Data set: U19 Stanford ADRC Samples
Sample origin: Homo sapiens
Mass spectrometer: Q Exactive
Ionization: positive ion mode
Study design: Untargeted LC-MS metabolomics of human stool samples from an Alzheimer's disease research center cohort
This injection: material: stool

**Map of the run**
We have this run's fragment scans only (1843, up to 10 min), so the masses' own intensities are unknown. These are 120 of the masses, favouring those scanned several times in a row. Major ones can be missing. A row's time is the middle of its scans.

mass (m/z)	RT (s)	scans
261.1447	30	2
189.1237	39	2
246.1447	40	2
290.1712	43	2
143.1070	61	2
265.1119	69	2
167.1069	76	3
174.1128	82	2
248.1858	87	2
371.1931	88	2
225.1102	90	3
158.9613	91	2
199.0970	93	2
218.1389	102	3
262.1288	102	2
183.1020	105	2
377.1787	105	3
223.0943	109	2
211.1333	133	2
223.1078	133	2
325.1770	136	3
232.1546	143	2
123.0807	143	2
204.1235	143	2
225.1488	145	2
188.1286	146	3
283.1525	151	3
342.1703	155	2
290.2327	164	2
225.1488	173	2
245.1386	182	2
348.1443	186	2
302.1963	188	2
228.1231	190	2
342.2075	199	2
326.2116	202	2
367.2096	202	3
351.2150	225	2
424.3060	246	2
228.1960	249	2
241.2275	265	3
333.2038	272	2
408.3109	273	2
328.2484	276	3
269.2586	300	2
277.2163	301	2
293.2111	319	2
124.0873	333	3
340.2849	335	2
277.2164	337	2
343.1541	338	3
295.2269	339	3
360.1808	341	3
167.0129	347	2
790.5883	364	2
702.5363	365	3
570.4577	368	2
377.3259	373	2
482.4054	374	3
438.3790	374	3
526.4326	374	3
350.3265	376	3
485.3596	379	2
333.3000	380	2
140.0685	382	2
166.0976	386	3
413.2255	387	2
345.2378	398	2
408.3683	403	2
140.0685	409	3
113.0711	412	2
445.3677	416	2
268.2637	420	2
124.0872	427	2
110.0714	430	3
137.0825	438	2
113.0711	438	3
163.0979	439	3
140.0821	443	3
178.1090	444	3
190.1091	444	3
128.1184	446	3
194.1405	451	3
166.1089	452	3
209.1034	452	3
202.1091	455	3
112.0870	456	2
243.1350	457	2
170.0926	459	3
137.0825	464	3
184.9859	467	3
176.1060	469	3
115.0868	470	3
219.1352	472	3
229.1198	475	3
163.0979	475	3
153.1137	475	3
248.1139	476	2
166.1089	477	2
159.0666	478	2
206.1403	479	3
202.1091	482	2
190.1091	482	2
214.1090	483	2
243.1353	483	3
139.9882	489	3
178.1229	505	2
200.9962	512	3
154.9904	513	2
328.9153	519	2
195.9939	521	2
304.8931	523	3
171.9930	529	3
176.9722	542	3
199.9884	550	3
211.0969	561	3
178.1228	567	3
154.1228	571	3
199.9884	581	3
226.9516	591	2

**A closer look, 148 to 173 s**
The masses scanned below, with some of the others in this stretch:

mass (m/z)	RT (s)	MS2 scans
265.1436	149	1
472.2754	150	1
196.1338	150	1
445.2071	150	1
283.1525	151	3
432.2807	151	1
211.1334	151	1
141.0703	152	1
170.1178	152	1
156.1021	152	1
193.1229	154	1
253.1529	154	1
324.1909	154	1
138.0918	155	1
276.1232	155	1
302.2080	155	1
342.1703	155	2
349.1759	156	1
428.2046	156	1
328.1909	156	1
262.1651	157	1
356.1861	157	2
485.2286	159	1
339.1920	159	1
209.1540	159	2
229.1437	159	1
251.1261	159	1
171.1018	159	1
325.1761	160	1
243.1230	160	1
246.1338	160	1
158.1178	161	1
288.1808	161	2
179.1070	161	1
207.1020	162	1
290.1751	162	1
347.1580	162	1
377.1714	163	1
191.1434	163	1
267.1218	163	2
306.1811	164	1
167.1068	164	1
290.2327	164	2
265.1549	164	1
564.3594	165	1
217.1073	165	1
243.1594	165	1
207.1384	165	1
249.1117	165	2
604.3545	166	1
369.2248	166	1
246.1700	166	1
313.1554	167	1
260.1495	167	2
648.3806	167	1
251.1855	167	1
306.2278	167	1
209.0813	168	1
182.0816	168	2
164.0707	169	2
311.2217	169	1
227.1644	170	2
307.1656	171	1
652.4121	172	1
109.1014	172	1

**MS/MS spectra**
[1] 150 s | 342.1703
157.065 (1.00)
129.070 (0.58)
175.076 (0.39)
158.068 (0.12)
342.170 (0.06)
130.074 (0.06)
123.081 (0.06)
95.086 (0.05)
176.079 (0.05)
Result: Ion formula C20H24NO4+; adduct and structure open. (p = 0.97).
Fragment ions:
- m/z 95.086 C7H11+
- m/z 123.081 C8H11O+
- m/z 129.070 C10H9+
- m/z 157.065 C11H9O+
- m/z 175.076 C11H11O2+
- m/z 342.170 precursor

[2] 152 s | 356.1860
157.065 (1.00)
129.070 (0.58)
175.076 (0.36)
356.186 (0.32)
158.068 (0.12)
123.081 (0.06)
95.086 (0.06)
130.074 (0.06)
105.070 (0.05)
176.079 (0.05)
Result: Ion formula C21H26NO4+; adduct and structure open. (p = 0.99).
Fragment ions:
- m/z 95.086 C7H11+
- m/z 105.070 C8H9+
- m/z 123.081 C8H11O+
- m/z 129.070 C10H9+
- m/z 157.065 C11H9O+
- m/z 175.076 C11H11O2+
- m/z 356.186 precursor

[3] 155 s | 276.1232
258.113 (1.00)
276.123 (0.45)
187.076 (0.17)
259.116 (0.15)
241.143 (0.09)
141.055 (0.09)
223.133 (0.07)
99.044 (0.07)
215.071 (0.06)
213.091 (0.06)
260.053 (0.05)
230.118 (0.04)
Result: C15H18NO4+; most likely C15H17NO4 as [M+H]+. No structure assigned. (p = 0.95).
Fragment ions:
- m/z 99.044 C5H7O2+
- m/z 141.055 C7H9O3+
- m/z 187.076 C12H11O2+
- m/z 213.091 C14H13O2+
- m/z 215.071 C13H11O3+
- m/z 230.118 C14H16NO2+
- m/z 258.113 C15H16NO3+
- m/z 276.123 precursor

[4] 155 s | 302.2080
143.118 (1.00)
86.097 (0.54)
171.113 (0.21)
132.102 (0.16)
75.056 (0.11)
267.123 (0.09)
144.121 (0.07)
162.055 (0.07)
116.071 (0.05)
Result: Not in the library, but it fragments like ValylIsoleucine (CCC(C)C(NC(=O)C(N)C(C)C)C(=O)O) offset by +71.0371 = +C3H5NO. Formula C14H27N3O4, [M+H]+. The link is tentative.
Fragment ions:
- m/z 86.097 C5H12N+
- m/z 116.071 C5H10NO2+
- m/z 132.102 C6H14NO2+
- m/z 143.118 C7H15N2O+

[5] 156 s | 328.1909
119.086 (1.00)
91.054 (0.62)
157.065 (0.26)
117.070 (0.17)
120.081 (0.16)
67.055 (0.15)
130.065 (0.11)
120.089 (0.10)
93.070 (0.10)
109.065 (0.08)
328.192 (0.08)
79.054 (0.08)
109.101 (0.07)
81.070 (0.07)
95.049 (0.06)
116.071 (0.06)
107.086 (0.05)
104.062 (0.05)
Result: Ion formula C20H26NO3+; adduct and structure open. (p = 1.00).
Fragment ions:
- m/z 67.055 C5H7+
- m/z 79.054 C6H7+
- m/z 81.070 C6H9+
- m/z 91.054 C7H7+
- m/z 93.070 C7H9+
- m/z 95.049 C6H7O+
- m/z 107.086 C8H11+
- m/z 109.065 C7H9O+
- m/z 109.101 C8H13+
- m/z 117.070 C9H9+
- m/z 119.086 C9H11+
- m/z 157.065 C11H9O+
- m/z 328.192 precursor

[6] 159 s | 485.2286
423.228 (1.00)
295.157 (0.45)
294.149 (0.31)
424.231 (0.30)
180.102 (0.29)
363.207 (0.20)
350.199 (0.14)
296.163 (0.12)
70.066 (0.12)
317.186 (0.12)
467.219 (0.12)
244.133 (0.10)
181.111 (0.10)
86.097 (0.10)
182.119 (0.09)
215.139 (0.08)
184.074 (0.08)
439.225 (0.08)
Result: The ion is best explained as C26H33N2O7+.
Fragment ions:
- m/z 70.066 C4H8N+
- m/z 86.097 C5H12N+
- m/z 180.102 C10H14NO2+
- m/z 182.119 C10H16NO2+
- m/z 215.139 C10H19N2O3+
- m/z 244.133 C15H18NO2+
- m/z 294.149 C19H20NO2+
- m/z 295.157 C19H21NO2+•
- m/z 317.186 C18H25N2O3+
- m/z 350.199 C22H26N2O2+•
- m/z 363.207 C23H27N2O2+
- m/z 423.228 C25H31N2O4+
- m/z 439.225 C25H31N2O5+
- m/z 467.219 C26H31N2O6+

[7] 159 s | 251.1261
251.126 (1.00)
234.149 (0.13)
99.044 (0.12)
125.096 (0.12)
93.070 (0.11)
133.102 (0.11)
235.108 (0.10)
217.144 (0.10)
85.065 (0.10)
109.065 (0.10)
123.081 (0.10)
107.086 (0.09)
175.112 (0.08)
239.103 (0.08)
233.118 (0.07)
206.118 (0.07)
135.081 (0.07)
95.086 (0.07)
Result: C12H20NaO4+; most likely C12H20O4 as [M+Na]+. No structure assigned. Another ion of the same compound would help confirm this. (p = 0.92).
Fragment ions:
- m/z 85.065 C5H9O+
- m/z 93.070 C7H9+
- m/z 95.086 C7H11+
- m/z 99.044 C5H7O2+
- m/z 107.086 C8H11+
- m/z 109.065 C7H9O+
- m/z 123.081 C8H11O+
- m/z 125.096 C8H13O+
- m/z 133.102 C10H13+
- m/z 135.081 C9H11O+
- m/z 175.112 C12H15O+
- m/z 251.126 precursor

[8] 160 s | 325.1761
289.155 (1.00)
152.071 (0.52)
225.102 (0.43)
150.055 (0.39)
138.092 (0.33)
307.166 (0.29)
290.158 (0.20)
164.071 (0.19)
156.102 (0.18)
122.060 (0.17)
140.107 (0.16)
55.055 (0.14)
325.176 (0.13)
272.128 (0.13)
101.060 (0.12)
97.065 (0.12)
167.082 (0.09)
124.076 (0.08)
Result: C16H25N2O5+; most likely C16H24N2O5 as [M+H]+. No structure assigned. (p = 0.74).
Fragment ions:
- m/z 55.055 C4H7+
- m/z 97.065 C6H9O+
- m/z 101.060 C5H9O2+
- m/z 122.060 C7H8NO+
- m/z 124.076 C7H10NO+
- m/z 138.092 C8H12NO+
- m/z 140.107 C8H14NO+
- m/z 150.055 C8H8NO2+
- m/z 152.071 C8H10NO2+
- m/z 156.102 C8H14NO2+
- m/z 164.071 C9H10NO2+
- m/z 167.082 C8H11N2O2+
- m/z 225.102 C14H13N2O+
- m/z 272.128 C16H18NO3+
- m/z 289.155 C16H21N2O3+
- m/z 307.166 C16H23N2O4+
- m/z 325.176 precursor

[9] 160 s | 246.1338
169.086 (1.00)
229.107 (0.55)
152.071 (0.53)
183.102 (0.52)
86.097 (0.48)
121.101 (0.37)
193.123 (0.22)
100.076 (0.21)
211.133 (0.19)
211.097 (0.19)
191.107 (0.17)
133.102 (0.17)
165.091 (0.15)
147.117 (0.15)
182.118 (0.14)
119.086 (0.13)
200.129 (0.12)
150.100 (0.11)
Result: Ion formula C11H20NO5+; adduct and structure open. (p = 1.00).
Fragment ions:
- m/z 119.086 C9H11+
- m/z 121.101 C9H13+
- m/z 133.102 C10H13+
- m/z 152.071 C8H10NO2+
- m/z 165.091 C10H13O2+
- m/z 169.086 C9H13O3+
- m/z 182.118 C10H16NO2+
- m/z 183.102 C10H15O3+
- m/z 200.129 C10H18NO3+
- m/z 211.097 C11H15O4+
- m/z 229.107 C11H17O5+

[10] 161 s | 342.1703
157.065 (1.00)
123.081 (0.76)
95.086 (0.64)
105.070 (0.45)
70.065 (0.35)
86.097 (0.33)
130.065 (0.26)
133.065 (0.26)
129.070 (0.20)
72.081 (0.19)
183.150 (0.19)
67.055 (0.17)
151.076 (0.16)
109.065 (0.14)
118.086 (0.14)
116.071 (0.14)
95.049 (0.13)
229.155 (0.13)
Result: Ion formula C20H24NO4+; adduct and structure open. (p = 0.99).
Fragment ions:
- m/z 67.055 C5H7+
- m/z 95.049 C6H7O+
- m/z 95.086 C7H11+
- m/z 105.070 C8H9+
- m/z 109.065 C7H9O+
- m/z 123.081 C8H11O+
- m/z 129.070 C10H9+
- m/z 133.065 C9H9O+
- m/z 151.076 C9H11O2+
- m/z 157.065 C11H9O+

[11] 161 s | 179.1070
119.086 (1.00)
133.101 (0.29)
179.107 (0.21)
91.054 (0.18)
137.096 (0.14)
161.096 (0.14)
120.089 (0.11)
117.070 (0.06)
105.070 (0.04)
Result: C11H15O2+; most likely C11H14O2 as [M+H]+. No structure assigned. (p = 0.78).
Fragment ions:
- m/z 91.054 C7H7+
- m/z 105.070 C8H9+
- m/z 117.070 C9H9+
- m/z 119.086 C9H11+
- m/z 133.101 C10H13+
- m/z 137.096 C9H13O+
- m/z 161.096 C11H13O+
- m/z 179.107 precursor

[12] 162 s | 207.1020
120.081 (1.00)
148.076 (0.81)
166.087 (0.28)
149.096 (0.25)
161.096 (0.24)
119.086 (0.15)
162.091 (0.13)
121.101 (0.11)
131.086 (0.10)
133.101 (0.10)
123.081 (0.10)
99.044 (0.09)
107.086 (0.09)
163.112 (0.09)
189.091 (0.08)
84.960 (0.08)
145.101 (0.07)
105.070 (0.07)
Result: Losses from the precursor: CH2O2 to 161.096, C2H2O3 to 133.101, C3H2O3 to 121.101. By mass alone: 163.112 C11H15O+, 149.096 C10H13O+, 145.101 C11H13+, 133.101 C10H13+, 131.086 C10H11+, 123.081 C8H11O+, 121.101 C9H13+, 119.086 C9H11+, 107.086 C8H11+, 105.070 C8H9+, 99.044 C5H7O2+.

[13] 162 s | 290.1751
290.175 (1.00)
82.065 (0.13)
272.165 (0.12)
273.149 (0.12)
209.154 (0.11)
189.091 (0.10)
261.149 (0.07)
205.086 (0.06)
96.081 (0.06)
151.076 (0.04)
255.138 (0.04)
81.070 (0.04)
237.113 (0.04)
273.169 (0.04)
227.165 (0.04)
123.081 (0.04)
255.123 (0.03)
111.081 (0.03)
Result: Ion formula C17H24NO3+; adduct and structure open. (p = 1.00).
Fragment ions:
- m/z 81.070 C6H9+
- m/z 82.065 C5H8N+
- m/z 96.081 C6H10N+
- m/z 111.081 C7H11O+
- m/z 123.081 C8H11O+
- m/z 151.076 C9H11O2+
- m/z 189.091 C12H13O2+
- m/z 205.086 C12H13O3+
- m/z 209.154 C13H21O2+
- m/z 255.138 C17H19O2+
- m/z 261.149 C16H21O3+
- m/z 272.165 C17H22NO2+
- m/z 273.149 C17H21O3+
- m/z 290.175 precursor

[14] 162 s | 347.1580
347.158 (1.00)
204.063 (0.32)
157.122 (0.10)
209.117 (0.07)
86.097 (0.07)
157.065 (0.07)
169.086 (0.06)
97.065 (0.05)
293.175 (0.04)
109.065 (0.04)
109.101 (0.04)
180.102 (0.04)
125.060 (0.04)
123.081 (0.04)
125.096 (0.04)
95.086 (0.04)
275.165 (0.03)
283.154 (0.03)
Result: Elutes with scan 8, and together they fit one molecule, C16H24N2O5, as [M+H]+ there and [M+Na]+ here. The ion is then C16H24N2NaO5+.
Fragment ions:
- m/z 86.097 C5H12N+
- m/z 95.086 C7H11+
- m/z 97.065 C6H9O+
- m/z 109.065 C7H9O+
- m/z 109.101 C8H13+
- m/z 123.081 C8H11O+
- m/z 125.060 C7H9O2+
- m/z 125.096 C8H13O+
- m/z 157.065 C11H9O+
- m/z 157.122 C9H17O2+
- m/z 169.086 C9H13O3+
- m/z 180.102 C10H14NO2+
- m/z 204.063 C9H11NNaO3+
- m/z 209.117 C12H17O3+
- m/z 283.154 C15H23O5+
- m/z 347.158 precursor

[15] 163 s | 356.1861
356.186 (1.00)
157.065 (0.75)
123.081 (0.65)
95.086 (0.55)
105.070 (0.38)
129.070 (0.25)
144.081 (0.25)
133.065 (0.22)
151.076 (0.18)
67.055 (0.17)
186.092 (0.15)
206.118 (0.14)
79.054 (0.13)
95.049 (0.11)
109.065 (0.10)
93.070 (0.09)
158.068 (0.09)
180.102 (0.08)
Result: Tentative composition C21H26NO4+. (p = 0.76).
Fragment ions:
- m/z 67.055 C5H7+
- m/z 79.054 C6H7+
- m/z 93.070 C7H9+
- m/z 95.049 C6H7O+
- m/z 95.086 C7H11+
- m/z 105.070 C8H9+
- m/z 109.065 C7H9O+
- m/z 123.081 C8H11O+
- m/z 129.070 C10H9+
- m/z 133.065 C9H9O+
- m/z 144.081 C10H10N+
- m/z 151.076 C9H11O2+
- m/z 157.065 C11H9O+
- m/z 180.102 C10H14NO2+
- m/z 186.092 C12H12NO+
- m/z 206.118 C12H16NO2+
- m/z 356.186 precursor

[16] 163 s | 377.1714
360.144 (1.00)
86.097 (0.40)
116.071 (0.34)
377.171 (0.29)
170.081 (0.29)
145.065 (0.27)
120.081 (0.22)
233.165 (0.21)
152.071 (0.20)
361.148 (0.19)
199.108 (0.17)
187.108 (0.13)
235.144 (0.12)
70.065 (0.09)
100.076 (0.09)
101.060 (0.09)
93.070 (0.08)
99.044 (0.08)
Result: Tentative composition C19H25N2O6+. (p = 0.59).
Fragment ions:
- m/z 70.065 C4H8N+
- m/z 86.097 C5H12N+
- m/z 93.070 C7H9+
- m/z 99.044 C5H7O2+
- m/z 100.076 C5H10NO+
- m/z 101.060 C5H9O2+
- m/z 116.071 C5H10NO2+
- m/z 120.081 C8H10N+
- m/z 145.065 C10H9O+
- m/z 152.071 C8H10NO2+
- m/z 170.081 C8H12NO3+
- m/z 187.108 C8H15N2O3+
- m/z 199.108 C9H15N2O3+
- m/z 233.165 C14H21N2O+
- m/z 235.144 C13H19N2O2+
- m/z 360.144 C19H22NO6+
- m/z 377.171 precursor
Candidates for C19H21NO6 [M+NH4]+, with the chance of each:
- CCOC(=O)C1CCN(Cc2cc(=O)oc3cc4c(cc23)OCO4)CC1 0.20
- none of these 0.80

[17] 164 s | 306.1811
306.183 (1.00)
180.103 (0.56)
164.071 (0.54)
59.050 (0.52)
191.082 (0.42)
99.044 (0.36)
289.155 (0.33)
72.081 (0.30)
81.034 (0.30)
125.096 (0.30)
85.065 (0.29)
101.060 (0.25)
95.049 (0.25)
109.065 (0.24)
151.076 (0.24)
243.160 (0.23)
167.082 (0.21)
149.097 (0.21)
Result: Tentative composition C16H24N3O3+. (p = 0.52).
Fragment ions:
- m/z 59.050 C3H7O+
- m/z 72.081 C4H10N+
- m/z 81.034 C5H5O+
- m/z 85.065 C5H9O+
- m/z 95.049 C6H7O+
- m/z 99.044 C5H7O2+
- m/z 101.060 C5H9O2+
- m/z 109.065 C7H9O+
- m/z 125.096 C8H13O+
- m/z 149.097 C10H13O+
- m/z 151.076 C9H11O2+
- m/z 164.071 C9H10NO2+
- m/z 167.082 C8H11N2O2+
- m/z 180.103 C10H14NO2+
- m/z 191.082 C10H11N2O2+
- m/z 289.155 C16H21N2O3+
- m/z 306.183 precursor

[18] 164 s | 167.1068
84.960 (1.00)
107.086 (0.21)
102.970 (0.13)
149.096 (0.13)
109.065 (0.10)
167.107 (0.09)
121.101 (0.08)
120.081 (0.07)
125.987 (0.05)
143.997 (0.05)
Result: C10H15O2+; most likely C10H14O2 as [M+H]+. No structure assigned. Much of the strong signal is not assigned to this ion.

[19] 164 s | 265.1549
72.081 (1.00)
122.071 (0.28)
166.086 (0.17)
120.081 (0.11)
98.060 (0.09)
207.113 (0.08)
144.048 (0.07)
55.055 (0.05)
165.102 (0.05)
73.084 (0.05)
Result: [M+H]+ of C14H20N2O3. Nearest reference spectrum Valylphenylalanine, CC(C)C(N)C(=O)NC(Cc1ccccc1)C(=O)O; the fit is partial, so an isomer is as likely. Compound class: Organic acids and derivatives / Carboxylic acids and derivatives.
Fragment ions:
- m/z 55.055 C4H7+
- m/z 72.081 C4H10N+
- m/z 120.081 C8H10N+
- m/z 166.086 C9H12NO2+

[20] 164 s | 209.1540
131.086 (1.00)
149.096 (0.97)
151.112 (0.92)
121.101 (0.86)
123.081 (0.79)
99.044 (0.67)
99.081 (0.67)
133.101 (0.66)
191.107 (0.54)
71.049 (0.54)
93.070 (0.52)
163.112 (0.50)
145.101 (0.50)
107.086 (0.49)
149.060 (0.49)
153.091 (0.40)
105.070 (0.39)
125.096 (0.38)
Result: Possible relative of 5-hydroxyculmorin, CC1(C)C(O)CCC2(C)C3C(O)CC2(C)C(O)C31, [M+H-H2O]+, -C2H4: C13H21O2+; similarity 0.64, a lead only. Candidate ion formulas, none certain: C13H21O2+ 0.90. Under C13H21O2+: fragments: 163.112 C11H15O+, 153.091 C9H13O2+, 151.112 C10H15O+, 149.096 C10H13O+, 145.101 C11H13+, 133.101 C10H13+, 131.086 C10H11+, 125.096 C8H13O+, 123.081 C8H11O+, 121.101 C9H13+, 107.086 C8H11+, 105.070 C8H9+, 99.081 C6H11O+, 99.044 C5H7O2+, 93.070 C7H9+, 71.049 C4H7O+. Losses from the precursor: C2H6O to 163.112, C4H8 to 153.091.

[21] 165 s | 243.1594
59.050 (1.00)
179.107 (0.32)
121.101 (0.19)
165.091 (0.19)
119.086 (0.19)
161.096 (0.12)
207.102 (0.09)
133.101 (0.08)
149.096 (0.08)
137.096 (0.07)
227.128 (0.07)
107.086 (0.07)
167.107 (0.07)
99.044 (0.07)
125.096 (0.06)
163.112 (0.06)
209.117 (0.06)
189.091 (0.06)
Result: Ion formula C13H23O4+; adduct and structure open. (p = 0.96).
Fragment ions:
- m/z 59.050 C3H7O+
- m/z 99.044 C5H7O2+
- m/z 107.086 C8H11+
- m/z 119.086 C9H11+
- m/z 121.101 C9H13+
- m/z 125.096 C8H13O+
- m/z 133.101 C10H13+
- m/z 137.096 C9H13O+
- m/z 149.096 C10H13O+
- m/z 161.096 C11H13O+
- m/z 163.112 C11H15O+
- m/z 165.091 C10H13O2+
- m/z 167.107 C10H15O2+
- m/z 179.107 C11H15O2+
- m/z 209.117 C12H17O3+
- m/z 227.128 C12H19O4+

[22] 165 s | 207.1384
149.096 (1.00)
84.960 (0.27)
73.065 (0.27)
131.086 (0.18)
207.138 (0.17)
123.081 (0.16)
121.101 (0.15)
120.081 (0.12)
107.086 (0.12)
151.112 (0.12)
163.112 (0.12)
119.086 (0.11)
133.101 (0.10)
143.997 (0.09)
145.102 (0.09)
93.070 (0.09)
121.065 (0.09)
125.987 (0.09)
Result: Candidate ion formulas, none certain: C13H19O2+ 0.86. Under C13H19O2+: assigned ions: 163.112 C11H15O+, 151.112 C10H15O+, 149.096 C10H13O+, 145.102 C11H13+, 133.101 C10H13+, 131.086 C10H11+, 123.081 C8H11O+, 121.101 C9H13+, 121.065 C8H9O+, 119.086 C9H11+, 107.086 C8H11+, 93.070 C7H9+, 73.065 C4H9O+.

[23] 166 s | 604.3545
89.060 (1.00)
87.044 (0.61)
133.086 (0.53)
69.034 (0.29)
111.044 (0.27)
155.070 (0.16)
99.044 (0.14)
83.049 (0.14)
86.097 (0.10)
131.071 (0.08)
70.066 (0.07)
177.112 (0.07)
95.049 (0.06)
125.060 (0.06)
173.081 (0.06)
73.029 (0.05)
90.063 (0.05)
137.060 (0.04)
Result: C26H54NO14+; most likely C26H50O14 as [M+NH4]+. No structure assigned. (p = 0.89).
Fragment ions:
- m/z 69.034 C4H5O+
- m/z 73.029 C3H5O2+
- m/z 83.049 C5H7O+
- m/z 87.044 C4H7O2+
- m/z 89.060 C4H9O2+
- m/z 95.049 C6H7O+
- m/z 99.044 C5H7O2+
- m/z 111.044 C6H7O2+
- m/z 125.060 C7H9O2+
- m/z 131.071 C6H11O3+
- m/z 133.086 C6H13O3+
- m/z 137.060 C8H9O2+
- m/z 155.070 C8H11O3+
- m/z 173.081 C8H13O4+
- m/z 177.112 C8H17O4+
Candidates for C26H50O14 [M+NH4]+, with the chance of each:
- OCCOCCOCCOCCOCCOC1COC2C(OCCOCCOCCOCCOCCO)COC12 (in silico) 0.11
- OCCOCCOCCOCCOCCOCCOC1COC2C(OCCOCCOCCOCCO)COC12 (in silico) 0.04
- none of these 0.85

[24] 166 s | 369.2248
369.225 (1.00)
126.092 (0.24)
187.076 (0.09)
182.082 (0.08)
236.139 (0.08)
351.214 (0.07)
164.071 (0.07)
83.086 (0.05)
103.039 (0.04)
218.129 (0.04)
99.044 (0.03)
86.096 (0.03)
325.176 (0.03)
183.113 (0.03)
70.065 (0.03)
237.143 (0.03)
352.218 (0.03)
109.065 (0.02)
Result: Losses from the precursor: H2O to 351.214. By mass alone: 126.092 C7H12NO+, 109.065 C7H9O+, 103.039 C4H7O3+, 99.044 C5H7O2+, 86.096 C5H12N+, 83.086 C6H11+, 70.065 C4H8N+.

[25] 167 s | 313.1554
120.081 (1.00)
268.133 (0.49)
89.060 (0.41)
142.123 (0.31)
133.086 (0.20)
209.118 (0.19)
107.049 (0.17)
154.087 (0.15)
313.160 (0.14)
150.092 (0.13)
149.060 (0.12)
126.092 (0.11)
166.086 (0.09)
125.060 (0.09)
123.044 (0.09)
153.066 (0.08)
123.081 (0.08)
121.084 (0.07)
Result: Losses from the precursor: CH3NO to 268.133. By mass alone: 154.087 C8H12NO2+, 153.066 C7H9N2O2+, 150.092 C9H12NO+, 142.123 C8H16NO+, 133.086 C6H13O3+, 126.092 C7H12NO+, 125.060 C7H9O2+, 123.081 C8H11O+, 123.044 C7H7O2+, 120.081 C8H10N+, 107.049 C7H7O+, 89.060 C4H9O2+. Often a marker: 133.086 (polyethylene glycol unit), 120.081 (phenylalanine immonium), 89.060 (polyethylene glycol unit); isomers are possible.

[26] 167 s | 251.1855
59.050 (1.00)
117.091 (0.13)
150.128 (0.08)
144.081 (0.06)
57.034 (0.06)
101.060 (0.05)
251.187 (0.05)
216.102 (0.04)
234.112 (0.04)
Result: C12H27O5+; most likely C12H26O5 as [M+H]+. No structure assigned. (p = 0.96). Likely class: Organooxygen compounds.
Fragment ions:
- m/z 57.034 C3H5O+
- m/z 59.050 C3H7O+
- m/z 101.060 C5H9O2+
- m/z 117.091 C6H13O2+
- m/z 251.187 precursor
Candidates for C12H26O5 [M+H]+, with the chance of each:
- Tetrapropylene glycol, CC(O)COC(C)COC(C)COC(C)CO 0.48
- CC(O)COCC(C)OC(C)COCC(C)O 0.05
- 1-[2-[2-(2-hydroxypropoxy)propoxy]propoxy]propan-2-ol, CC(O)COCC(C)OCC(C)OCC(C)O 0.04
- CC(O)COC(C)COCC(C)OCC(C)O 0.04
- none of these 0.39

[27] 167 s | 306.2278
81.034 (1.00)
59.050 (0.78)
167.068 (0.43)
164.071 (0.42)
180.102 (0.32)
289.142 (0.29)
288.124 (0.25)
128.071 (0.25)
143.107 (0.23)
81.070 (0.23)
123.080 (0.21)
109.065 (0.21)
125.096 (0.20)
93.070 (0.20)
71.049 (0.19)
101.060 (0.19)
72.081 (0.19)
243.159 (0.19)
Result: Tentative composition C15H32NO5+. (p = 0.56).
Fragment ions:
- m/z 59.050 C3H7O+
- m/z 71.049 C4H7O+
- m/z 81.034 C5H5O+
- m/z 81.070 C6H9+
- m/z 93.070 C7H9+
- m/z 101.060 C5H9O2+
- m/z 109.065 C7H9O+
- m/z 123.080 C8H11O+
- m/z 125.096 C8H13O+
- m/z 143.107 C8H15O2+
- m/z 243.159 C13H23O4+

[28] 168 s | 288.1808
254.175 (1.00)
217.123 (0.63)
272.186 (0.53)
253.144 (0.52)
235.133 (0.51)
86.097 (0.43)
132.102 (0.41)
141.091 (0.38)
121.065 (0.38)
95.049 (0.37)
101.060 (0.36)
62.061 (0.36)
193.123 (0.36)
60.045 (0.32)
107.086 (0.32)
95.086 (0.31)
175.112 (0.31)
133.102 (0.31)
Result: Ion formula C14H26NO5+; adduct and structure open. (p = 1.00).
Fragment ions:
- m/z 95.049 C6H7O+
- m/z 95.086 C7H11+
- m/z 101.060 C5H9O2+
- m/z 107.086 C8H11+
- m/z 121.065 C8H9O+
- m/z 133.102 C10H13+
- m/z 141.091 C8H13O2+
- m/z 175.112 C12H15O+
- m/z 193.123 C12H17O2+
- m/z 217.123 C14H17O2+
- m/z 235.133 C14H19O3+
- m/z 253.144 C14H21O4+

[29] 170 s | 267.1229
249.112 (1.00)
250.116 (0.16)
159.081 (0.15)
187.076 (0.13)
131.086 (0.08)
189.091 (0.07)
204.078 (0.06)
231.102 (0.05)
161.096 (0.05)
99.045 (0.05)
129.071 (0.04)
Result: C14H19O5+; most likely C14H18O5 as [M+H]+. No structure assigned. (p = 0.94).
Fragment ions:
- m/z 99.045 C5H7O2+
- m/z 129.071 C10H9+
- m/z 131.086 C10H11+
- m/z 159.081 C11H11O+
- m/z 161.096 C11H13O+
- m/z 187.076 C12H11O2+
- m/z 189.091 C12H13O2+
- m/z 231.102 C14H15O3+
- m/z 249.112 C14H17O4+

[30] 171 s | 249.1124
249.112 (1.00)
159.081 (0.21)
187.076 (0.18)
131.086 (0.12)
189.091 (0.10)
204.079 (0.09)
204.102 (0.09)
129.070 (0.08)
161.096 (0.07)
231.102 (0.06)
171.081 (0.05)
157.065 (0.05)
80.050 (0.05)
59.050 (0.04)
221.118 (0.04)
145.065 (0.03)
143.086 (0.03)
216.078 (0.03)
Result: Elutes with scan 29, and together they fit one molecule, C14H18O5, as [M+H]+ there and [M+H-H2O]+ here. So this ion is probably C14H17O4+.
Fragment ions:
- m/z 59.050 C3H7O+
- m/z 129.070 C10H9+
- m/z 131.086 C10H11+
- m/z 143.086 C11H11+
- m/z 145.065 C10H9O+
- m/z 157.065 C11H9O+
- m/z 159.081 C11H11O+
- m/z 161.096 C11H13O+
- m/z 171.081 C12H11O+
- m/z 187.076 C12H11O2+
- m/z 189.091 C12H13O2+
- m/z 204.079 C12H12O3+•
- m/z 216.078 C13H12O3+•
- m/z 221.118 C13H17O3+
- m/z 231.102 C14H15O3+
- m/z 249.112 precursor

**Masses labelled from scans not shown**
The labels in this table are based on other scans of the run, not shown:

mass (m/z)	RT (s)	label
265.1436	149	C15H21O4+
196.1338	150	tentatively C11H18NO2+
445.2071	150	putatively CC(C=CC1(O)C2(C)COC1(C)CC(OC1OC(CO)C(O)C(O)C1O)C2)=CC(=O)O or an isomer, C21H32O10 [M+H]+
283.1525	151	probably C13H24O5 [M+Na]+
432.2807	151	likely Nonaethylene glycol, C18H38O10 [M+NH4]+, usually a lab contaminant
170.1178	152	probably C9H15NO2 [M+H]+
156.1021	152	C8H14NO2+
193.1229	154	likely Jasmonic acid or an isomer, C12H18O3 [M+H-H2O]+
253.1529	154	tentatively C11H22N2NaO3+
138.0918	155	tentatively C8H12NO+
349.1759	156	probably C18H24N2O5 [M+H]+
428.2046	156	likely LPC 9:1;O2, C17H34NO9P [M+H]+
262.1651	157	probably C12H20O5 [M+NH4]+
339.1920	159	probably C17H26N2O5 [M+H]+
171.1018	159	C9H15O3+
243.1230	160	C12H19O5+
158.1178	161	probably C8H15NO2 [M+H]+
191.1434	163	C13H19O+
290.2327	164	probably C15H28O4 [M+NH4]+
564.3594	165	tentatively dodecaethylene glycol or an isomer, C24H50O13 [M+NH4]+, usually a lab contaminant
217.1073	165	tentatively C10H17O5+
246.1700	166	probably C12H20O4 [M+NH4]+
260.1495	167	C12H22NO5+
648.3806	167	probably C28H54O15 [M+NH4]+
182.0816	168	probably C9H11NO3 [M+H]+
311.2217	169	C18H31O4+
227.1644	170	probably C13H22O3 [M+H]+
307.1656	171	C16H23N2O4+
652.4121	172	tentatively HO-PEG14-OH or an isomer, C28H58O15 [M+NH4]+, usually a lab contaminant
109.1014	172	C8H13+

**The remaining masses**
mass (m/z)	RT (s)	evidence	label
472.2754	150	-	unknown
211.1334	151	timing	probably [M+H]+ of the molecule that gives 193.1229 (likely Jasmonic acid or an isomer)
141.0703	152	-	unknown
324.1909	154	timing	probably [M+Na]+ of the molecule that gives 302.2080 (C14H27N3O4)
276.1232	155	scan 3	probably C15H17NO4 [M+H]+
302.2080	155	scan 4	probably C14H27N3O4 [M+H]+
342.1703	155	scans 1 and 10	C20H24NO4+
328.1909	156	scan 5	C20H26NO3+
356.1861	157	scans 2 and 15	C21H26NO4+
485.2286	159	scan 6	C26H33N2O7+
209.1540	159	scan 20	unknown
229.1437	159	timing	probably [M+H]+ of the molecule that gives 251.1261 (C12H20O4)
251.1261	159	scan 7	probably C12H20O4 [M+Na]+
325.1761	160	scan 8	probably C16H24N2O5 [M+H]+
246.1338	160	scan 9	C11H20NO5+
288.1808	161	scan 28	C14H26NO5+
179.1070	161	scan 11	probably C11H14O2 [M+H]+
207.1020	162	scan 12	unknown
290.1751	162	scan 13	C17H24NO3+
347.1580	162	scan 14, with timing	probably [M+Na]+ of the molecule that gives 325.1761 (C16H24N2O5)
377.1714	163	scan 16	tentatively C19H25N2O6+
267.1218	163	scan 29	probably C14H18O5 [M+H]+
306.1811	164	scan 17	tentatively C16H24N3O3+
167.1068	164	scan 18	probably C10H14O2 [M+H]+ (the spectrum may be mixed)
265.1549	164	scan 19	tentatively Valylphenylalanine or an isomer, C14H20N2O3 [M+H]+
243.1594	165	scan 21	C13H23O4+
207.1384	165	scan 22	unknown
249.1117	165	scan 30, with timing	probably [M+H-H2O]+ of the molecule that gives 267.1218 (C14H18O5)
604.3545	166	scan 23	probably C26H50O14 [M+NH4]+
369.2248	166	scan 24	unknown
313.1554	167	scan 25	unknown
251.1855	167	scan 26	probably C12H26O5 [M+H]+
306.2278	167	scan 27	tentatively C15H32NO5+
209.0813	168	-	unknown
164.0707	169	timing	probably [M+H-H2O]+ of the molecule that gives 182.0816 (C9H11NO3)

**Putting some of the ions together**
- At 154 s, 2 masses probably come from one molecule, likely Jasmonic acid or an isomer (C12H18O3): 193.1229 [M+H-H2O]+ and 211.1334 [M+H]+.
- At 155 s, 2 masses probably come from one molecule, C14H27N3O4: 302.2080 [M+H]+ and 324.1909 [M+Na]+.
- At 159 s, 2 masses probably come from one molecule, C12H20O4: 251.1261 [M+Na]+ and 229.1437 [M+H]+.
- At 160 s, 2 masses probably come from one molecule, C16H24N2O5: 325.1761 [M+H]+ and 347.1580 [M+Na]+.
- At 163 s, 2 masses probably come from one molecule, C14H18O5: 267.1218 [M+H]+ and 249.1117 [M+H-H2O]+.
- At 168 s, 2 masses probably come from one molecule, C9H11NO3: 182.0816 [M+H]+ and 164.0707 [M+H-H2O]+.